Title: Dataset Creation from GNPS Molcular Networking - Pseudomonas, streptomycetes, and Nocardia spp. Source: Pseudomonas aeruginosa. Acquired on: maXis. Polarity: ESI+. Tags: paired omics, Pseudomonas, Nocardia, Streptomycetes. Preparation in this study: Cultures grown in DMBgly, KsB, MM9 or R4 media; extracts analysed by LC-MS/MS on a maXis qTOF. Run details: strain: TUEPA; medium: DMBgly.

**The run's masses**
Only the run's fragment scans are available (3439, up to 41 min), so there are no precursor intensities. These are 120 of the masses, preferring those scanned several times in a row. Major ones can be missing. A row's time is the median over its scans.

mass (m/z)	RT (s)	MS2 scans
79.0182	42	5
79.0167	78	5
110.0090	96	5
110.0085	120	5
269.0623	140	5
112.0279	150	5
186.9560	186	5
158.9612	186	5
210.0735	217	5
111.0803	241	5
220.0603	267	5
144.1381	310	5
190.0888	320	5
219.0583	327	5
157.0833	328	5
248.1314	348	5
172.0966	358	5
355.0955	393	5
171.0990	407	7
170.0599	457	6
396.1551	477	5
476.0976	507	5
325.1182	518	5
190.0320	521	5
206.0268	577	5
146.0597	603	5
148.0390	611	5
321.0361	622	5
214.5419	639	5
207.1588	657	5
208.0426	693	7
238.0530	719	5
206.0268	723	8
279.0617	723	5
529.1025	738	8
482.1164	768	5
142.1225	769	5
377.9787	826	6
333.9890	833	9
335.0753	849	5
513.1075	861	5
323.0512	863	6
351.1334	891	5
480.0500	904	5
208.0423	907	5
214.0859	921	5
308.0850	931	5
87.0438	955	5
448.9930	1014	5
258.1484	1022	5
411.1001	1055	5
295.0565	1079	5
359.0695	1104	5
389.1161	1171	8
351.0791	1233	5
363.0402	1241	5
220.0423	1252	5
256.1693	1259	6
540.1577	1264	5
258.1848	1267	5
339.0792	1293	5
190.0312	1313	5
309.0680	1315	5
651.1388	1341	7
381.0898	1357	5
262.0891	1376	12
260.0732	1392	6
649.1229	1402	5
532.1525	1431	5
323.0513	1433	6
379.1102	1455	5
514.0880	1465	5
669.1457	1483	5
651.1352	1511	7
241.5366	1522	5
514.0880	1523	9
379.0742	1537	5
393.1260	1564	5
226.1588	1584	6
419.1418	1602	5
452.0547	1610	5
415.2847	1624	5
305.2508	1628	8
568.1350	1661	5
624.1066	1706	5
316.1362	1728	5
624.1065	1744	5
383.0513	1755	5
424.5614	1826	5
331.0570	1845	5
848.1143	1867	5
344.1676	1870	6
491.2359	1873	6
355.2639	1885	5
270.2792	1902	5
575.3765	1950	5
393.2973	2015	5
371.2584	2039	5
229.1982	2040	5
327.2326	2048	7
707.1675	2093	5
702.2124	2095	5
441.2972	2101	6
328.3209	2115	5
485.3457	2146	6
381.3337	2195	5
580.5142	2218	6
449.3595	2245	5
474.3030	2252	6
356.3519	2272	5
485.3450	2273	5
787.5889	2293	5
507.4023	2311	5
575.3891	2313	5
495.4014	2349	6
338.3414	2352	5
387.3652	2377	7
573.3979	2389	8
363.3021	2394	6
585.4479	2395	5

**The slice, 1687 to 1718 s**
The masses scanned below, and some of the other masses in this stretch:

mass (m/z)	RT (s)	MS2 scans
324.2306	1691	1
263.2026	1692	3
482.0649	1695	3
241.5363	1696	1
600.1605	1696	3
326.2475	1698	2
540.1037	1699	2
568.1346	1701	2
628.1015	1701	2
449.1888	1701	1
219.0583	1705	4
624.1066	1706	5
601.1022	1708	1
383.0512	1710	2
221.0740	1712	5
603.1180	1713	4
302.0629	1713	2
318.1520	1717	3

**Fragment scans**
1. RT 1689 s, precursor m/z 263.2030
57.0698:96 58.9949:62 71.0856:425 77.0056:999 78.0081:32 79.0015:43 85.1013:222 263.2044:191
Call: Fragments with one fitting formula: 85.1013 C6H13+, 71.0856 C5H11+, 57.0698 C4H9+. Candidate ion formulas, none certain: C14H31O2S+, score 0.22. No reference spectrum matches.

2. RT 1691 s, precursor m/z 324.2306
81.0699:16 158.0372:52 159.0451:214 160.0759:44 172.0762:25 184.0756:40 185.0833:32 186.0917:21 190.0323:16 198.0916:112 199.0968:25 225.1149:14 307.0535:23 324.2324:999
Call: Fragments with one fitting formula: 81.0699 C6H9+. No formula scored well. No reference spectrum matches.

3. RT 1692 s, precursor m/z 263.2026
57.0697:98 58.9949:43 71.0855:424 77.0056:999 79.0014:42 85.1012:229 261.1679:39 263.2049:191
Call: Fragments with one fitting formula: 85.1012 C6H13+, 71.0855 C5H11+, 57.0697 C4H9+. No formula scored well. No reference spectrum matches.

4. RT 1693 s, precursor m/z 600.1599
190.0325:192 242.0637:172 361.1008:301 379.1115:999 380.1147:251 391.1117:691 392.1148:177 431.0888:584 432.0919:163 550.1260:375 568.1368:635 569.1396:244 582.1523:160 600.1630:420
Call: C30H21F3N7O4+ fits the precursor's mass; [M+H]+ of C30H20F3N7O4. Structure not assigned.
Peak assignments:
- 550.1260 C29H15F3N7O2+
- 568.1368 C29H17F3N7O3+ (CH4O lost)
- 582.1523 C30H19F3N7O3+ (H2O lost)
- 600.1630 C30H21F3N7O4+ precursor

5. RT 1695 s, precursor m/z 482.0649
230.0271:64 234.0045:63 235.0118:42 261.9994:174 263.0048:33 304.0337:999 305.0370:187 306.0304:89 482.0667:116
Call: Candidate ion formulas, none certain: C22H16N3O8S+, score 0.20. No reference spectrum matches.

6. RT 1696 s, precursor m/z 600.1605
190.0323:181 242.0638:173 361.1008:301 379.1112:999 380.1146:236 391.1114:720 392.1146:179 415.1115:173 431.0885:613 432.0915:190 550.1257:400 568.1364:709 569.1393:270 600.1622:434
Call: Neutral losses: CH4O to 568.1364. No formula scored well. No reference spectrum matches.

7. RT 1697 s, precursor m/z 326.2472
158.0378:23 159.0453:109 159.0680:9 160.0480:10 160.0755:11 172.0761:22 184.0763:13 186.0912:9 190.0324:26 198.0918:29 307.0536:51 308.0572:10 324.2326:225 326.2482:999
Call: Likely formula C22H31NO ([M+H]+, ion C22H32NO+).

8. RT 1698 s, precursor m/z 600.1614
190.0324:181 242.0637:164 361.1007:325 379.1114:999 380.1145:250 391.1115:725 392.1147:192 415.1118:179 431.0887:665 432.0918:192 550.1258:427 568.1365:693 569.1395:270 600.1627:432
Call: Neutral losses: CH4O to 568.1365. No formula scored well. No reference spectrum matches.

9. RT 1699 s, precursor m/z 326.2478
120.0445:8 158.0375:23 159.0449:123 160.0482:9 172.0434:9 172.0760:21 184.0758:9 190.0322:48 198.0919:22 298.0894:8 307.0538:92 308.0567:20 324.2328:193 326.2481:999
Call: Likely formula C22H31NO ([M+H]+, ion C22H32NO+).

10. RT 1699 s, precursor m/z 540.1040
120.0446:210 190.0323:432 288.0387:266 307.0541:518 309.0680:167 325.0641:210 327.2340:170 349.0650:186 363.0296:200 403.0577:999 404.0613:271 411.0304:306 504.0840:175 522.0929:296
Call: Neutral losses: 2 H2O to 504.0840. Candidate ion formulas, none certain: C20H27KN3O10S+, score 0.11. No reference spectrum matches.

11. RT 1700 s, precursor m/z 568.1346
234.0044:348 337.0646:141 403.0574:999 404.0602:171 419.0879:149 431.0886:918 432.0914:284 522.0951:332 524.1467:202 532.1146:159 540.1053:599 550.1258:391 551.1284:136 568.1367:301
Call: Tentative composition C31H26N3O4S2+. Estimated probability 0.61.
Peak assignments:
- 234.0044 C11H8NOS2+
- 419.0879 C23H19N2O2S2+ (C8H7NO2 lost)
- 431.0886 C24H19N2O2S2+ (C7H7NO2 lost)
- 522.0951 C29H20N3O3S2+ (C2H6O lost)
- 524.1467 C30H26N3O2S2+ (CO2 lost)
- 532.1146 C31H22N3O2S2+ (2 H2O lost)
- 540.1053 C29H22N3O4S2+ (C2H4 lost)
- 550.1258 C31H24N3O3S2+ (H2O lost)
- 568.1367 C31H26N3O4S2+ precursor

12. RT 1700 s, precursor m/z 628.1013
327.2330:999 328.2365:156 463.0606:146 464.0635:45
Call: Tentative composition C26H32BrN5NaO3S2+. Estimated probability 0.51.
Peak assignments:
- 327.2330 C22H31O2+

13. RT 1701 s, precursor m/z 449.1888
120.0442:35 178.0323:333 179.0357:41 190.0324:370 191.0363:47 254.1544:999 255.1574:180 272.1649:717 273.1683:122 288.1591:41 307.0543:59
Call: No formula scored well. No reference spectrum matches.

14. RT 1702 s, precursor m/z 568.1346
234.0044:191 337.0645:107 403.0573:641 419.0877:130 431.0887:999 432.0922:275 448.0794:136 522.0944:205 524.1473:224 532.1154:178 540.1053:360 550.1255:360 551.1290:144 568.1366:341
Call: Tentative composition C31H26N3O4S2+. Estimated probability 0.61.
Peak assignments:
- 234.0044 C11H8NOS2+
- 419.0877 C23H19N2O2S2+ (C8H7NO2 lost)
- 431.0887 C24H19N2O2S2+ (C7H7NO2 lost)
- 448.0794 C23H18N3O3S2+ (C8H8O lost)
- 522.0944 C29H20N3O3S2+ (C2H6O lost)
- 524.1473 C30H26N3O2S2+ (CO2 lost)
- 532.1154 C31H22N3O2S2+ (2 H2O lost)
- 540.1053 C29H22N3O4S2+ (C2H4 lost)
- 550.1255 C31H24N3O3S2+ (H2O lost)
- 568.1366 C31H26N3O4S2+ precursor

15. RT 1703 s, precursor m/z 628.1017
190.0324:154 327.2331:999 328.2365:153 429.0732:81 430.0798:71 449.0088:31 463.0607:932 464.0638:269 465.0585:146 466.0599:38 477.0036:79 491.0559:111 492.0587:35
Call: Tentative composition C26H32BrN5NaO3S2+. Estimated probability 0.51.
Peak assignments:
- 327.2331 C22H31O2+

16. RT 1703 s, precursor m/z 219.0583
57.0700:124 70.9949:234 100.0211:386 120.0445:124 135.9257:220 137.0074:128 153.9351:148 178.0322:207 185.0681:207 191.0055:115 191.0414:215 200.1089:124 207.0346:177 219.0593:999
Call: Tentative composition C11H11N2OS+.

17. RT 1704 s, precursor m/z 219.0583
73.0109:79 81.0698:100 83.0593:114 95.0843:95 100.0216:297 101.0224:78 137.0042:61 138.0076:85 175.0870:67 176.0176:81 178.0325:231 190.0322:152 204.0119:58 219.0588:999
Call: Tentative composition C11H11N2OS+.

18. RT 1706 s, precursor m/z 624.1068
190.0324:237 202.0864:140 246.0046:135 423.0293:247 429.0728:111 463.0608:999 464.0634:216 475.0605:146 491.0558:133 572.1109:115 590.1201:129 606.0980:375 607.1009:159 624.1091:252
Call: Formula C25H18FN9O8S ([M+H]+), rings plus double bonds: 21. No structure assigned.
Peak assignments:
- 590.1201 C25H17FN9O8+ (H2S lost)
- 606.0980 C25H17FN9O7S+ (H2O lost)
- 624.1091 C25H19FN9O8S+ precursor

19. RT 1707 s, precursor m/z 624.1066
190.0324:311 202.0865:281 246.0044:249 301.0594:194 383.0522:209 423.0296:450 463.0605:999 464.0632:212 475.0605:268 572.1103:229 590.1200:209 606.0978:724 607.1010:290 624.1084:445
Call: Formula C25H18FN9O8S ([M+H]+), rings plus double bonds: 21. No structure assigned.
Peak assignments:
- 590.1200 C25H17FN9O8+ (H2S lost)
- 606.0978 C25H17FN9O7S+ (H2O lost)
- 624.1084 C25H19FN9O8S+ precursor

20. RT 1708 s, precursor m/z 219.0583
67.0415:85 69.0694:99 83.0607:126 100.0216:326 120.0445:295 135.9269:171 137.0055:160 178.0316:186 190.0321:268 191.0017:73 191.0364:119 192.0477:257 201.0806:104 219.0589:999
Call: Tentative composition C11H11N2OS+.

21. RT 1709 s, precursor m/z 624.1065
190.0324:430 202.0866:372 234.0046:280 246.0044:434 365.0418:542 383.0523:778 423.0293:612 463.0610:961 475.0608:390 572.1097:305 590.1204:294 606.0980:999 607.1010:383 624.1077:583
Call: Best formula C25H18FN9O8S as [M+H]+; not identified further.
Peak assignments:
- 590.1204 C25H17FN9O8+ (H2S lost)
- 606.0980 C25H17FN9O7S+ (H2O lost)
- 624.1077 C25H19FN9O8S+ precursor

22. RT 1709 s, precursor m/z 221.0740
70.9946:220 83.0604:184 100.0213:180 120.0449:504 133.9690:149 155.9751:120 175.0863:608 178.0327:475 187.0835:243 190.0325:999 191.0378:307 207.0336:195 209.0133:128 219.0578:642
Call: Likely formula C11H12N2OS ([M+H]+, ion C11H13N2OS+). Estimated probability 0.81.
Peak assignments:
- 70.9946 C3H3S+ (C8H10N2O lost)
- 83.0604 C4H7N2+ (C7H6OS lost)
- 100.0213 C4H6NS+ (C7H7NO lost)
- 120.0449 C7H6NO+ (C4H7NS lost)
- 175.0863 C10H11N2O+ (CH2S lost)
- 178.0327 C9H8NOS+ (C2H5N lost)

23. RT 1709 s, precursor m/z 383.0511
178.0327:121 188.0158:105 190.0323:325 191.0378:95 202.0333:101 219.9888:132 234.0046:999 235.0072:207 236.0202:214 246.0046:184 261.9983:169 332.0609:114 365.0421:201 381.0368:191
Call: Likely formula C19H14N2O3S2 ([M+H]+, ion C19H15N2O3S2+). Estimated probability 0.89.
Peak assignments:
- 178.0327 C9H8NOS+
- 188.0158 C10H6NOS+ (C9H9NO2S lost)
- 219.9888 C10H6NOS2+ (C9H9NO2 lost)
- 234.0046 C11H8NOS2+ (C8H7NO2 lost)
- 236.0202 C11H10NOS2+ (C8H5NO2 lost)
- 246.0046 C12H8NOS2+ (C7H7NO2 lost)
- 261.9983 C12H8NO2S2+ (C7H7NO lost)
- 332.0609 C19H12N2O2S+•
- 365.0421 C19H13N2O2S2+ (H2O lost)

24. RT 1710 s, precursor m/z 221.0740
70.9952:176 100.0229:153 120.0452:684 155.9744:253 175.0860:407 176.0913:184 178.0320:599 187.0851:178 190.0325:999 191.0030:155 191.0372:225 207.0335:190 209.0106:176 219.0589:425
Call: Likely formula C11H12N2OS ([M+H]+, ion C11H13N2OS+). Estimated probability 0.81.
Peak assignments:
- 70.9952 C3H3S+ (C8H10N2O lost)
- 120.0452 C7H6NO+ (C4H7NS lost)
- 175.0860 C10H11N2O+ (CH2S lost)
- 178.0320 C9H8NOS+ (C2H5N lost)

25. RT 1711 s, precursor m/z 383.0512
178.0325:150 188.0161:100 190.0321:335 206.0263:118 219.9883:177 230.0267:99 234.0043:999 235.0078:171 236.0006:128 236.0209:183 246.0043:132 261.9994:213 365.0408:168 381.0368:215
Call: Likely formula C19H14N2O3S2 ([M+H]+, ion C19H15N2O3S2+). Estimated probability 0.89.
Peak assignments:
- 178.0325 C9H8NOS+
- 188.0161 C10H6NOS+ (C9H9NO2S lost)
- 206.0263 C10H8NO2S+ (C9H7NOS lost)
- 219.9883 C10H6NOS2+ (C9H9NO2 lost)
- 230.0267 C12H8NO2S+ (C7H7NOS lost)
- 234.0043 C11H8NOS2+ (C8H7NO2 lost)
- 236.0209 C11H10NOS2+ (C8H5NO2 lost)
- 246.0043 C12H8NOS2+ (C7H7NO2 lost)
- 261.9994 C12H8NO2S2+ (C7H7NO lost)
- 365.0408 C19H13N2O2S2+ (H2O lost)

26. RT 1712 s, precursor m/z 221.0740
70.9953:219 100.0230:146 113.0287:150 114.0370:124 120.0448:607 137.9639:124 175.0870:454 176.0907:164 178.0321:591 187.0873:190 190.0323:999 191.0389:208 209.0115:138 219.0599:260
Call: Tentative composition C11H13N2OS+. Estimated probability 0.63.
Peak assignments:
- 70.9953 C3H3S+ (C8H10N2O lost)
- 114.0370 C5H8NS+ (C6H5NO lost)
- 120.0448 C7H6NO+ (C4H7NS lost)
- 175.0870 C10H11N2O+ (CH2S lost)
- 178.0321 C9H8NOS+ (C2H5N lost)
- 187.0873 C11H11N2O+ (H2S lost)

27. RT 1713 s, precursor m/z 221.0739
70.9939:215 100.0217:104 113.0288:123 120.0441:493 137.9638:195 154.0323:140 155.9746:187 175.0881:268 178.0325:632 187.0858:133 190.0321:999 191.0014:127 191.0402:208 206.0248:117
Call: Likely formula C11H12N2OS ([M+H]+, ion C11H13N2OS+). Estimated probability 0.81.
Peak assignments:
- 100.0217 C4H6NS+ (C7H7NO lost)
- 120.0441 C7H6NO+ (C4H7NS lost)
- 154.0323 C7H8NOS+ (C4H5N lost)
- 178.0325 C9H8NOS+ (C2H5N lost)
- 187.0858 C11H11N2O+ (H2S lost)
- 191.0402 C10H9NOS+•

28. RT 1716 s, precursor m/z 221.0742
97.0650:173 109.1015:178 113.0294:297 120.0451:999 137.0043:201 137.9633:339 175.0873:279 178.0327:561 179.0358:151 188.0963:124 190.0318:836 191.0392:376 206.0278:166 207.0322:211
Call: Tentative composition C11H13N2OS+. Estimated probability 0.60.
Peak assignments:
- 97.0650 C6H9O+ (C5H4N2S lost)
- 120.0451 C7H6NO+ (C4H7NS lost)
- 175.0873 C10H11N2O+ (CH2S lost)
- 178.0327 C9H8NOS+ (C2H5N lost)
- 191.0392 C10H9NOS+•

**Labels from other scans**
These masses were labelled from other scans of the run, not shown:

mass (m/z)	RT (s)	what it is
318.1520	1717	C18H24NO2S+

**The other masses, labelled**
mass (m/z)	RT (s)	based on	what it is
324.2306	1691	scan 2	no label
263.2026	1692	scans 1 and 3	no label
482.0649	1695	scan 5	no label
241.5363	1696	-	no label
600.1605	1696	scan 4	probably C30H20F3N7O4 [M+H]+
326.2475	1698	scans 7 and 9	probably C22H31NO [M+H]+
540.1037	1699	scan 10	no label
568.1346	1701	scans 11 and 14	tentatively C31H26N3O4S2+
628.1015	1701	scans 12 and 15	tentatively C26H32BrN5NaO3S2+
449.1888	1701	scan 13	no label
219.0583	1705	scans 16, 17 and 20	tentatively C11H11N2OS+
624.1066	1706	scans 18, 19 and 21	probably C25H18FN9O8S [M+H]+
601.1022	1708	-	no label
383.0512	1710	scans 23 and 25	probably C19H14N2O3S2 [M+H]+
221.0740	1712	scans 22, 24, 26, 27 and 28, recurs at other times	probably C11H12N2OS [M+H]+ (perhaps background, or a peak's tail)
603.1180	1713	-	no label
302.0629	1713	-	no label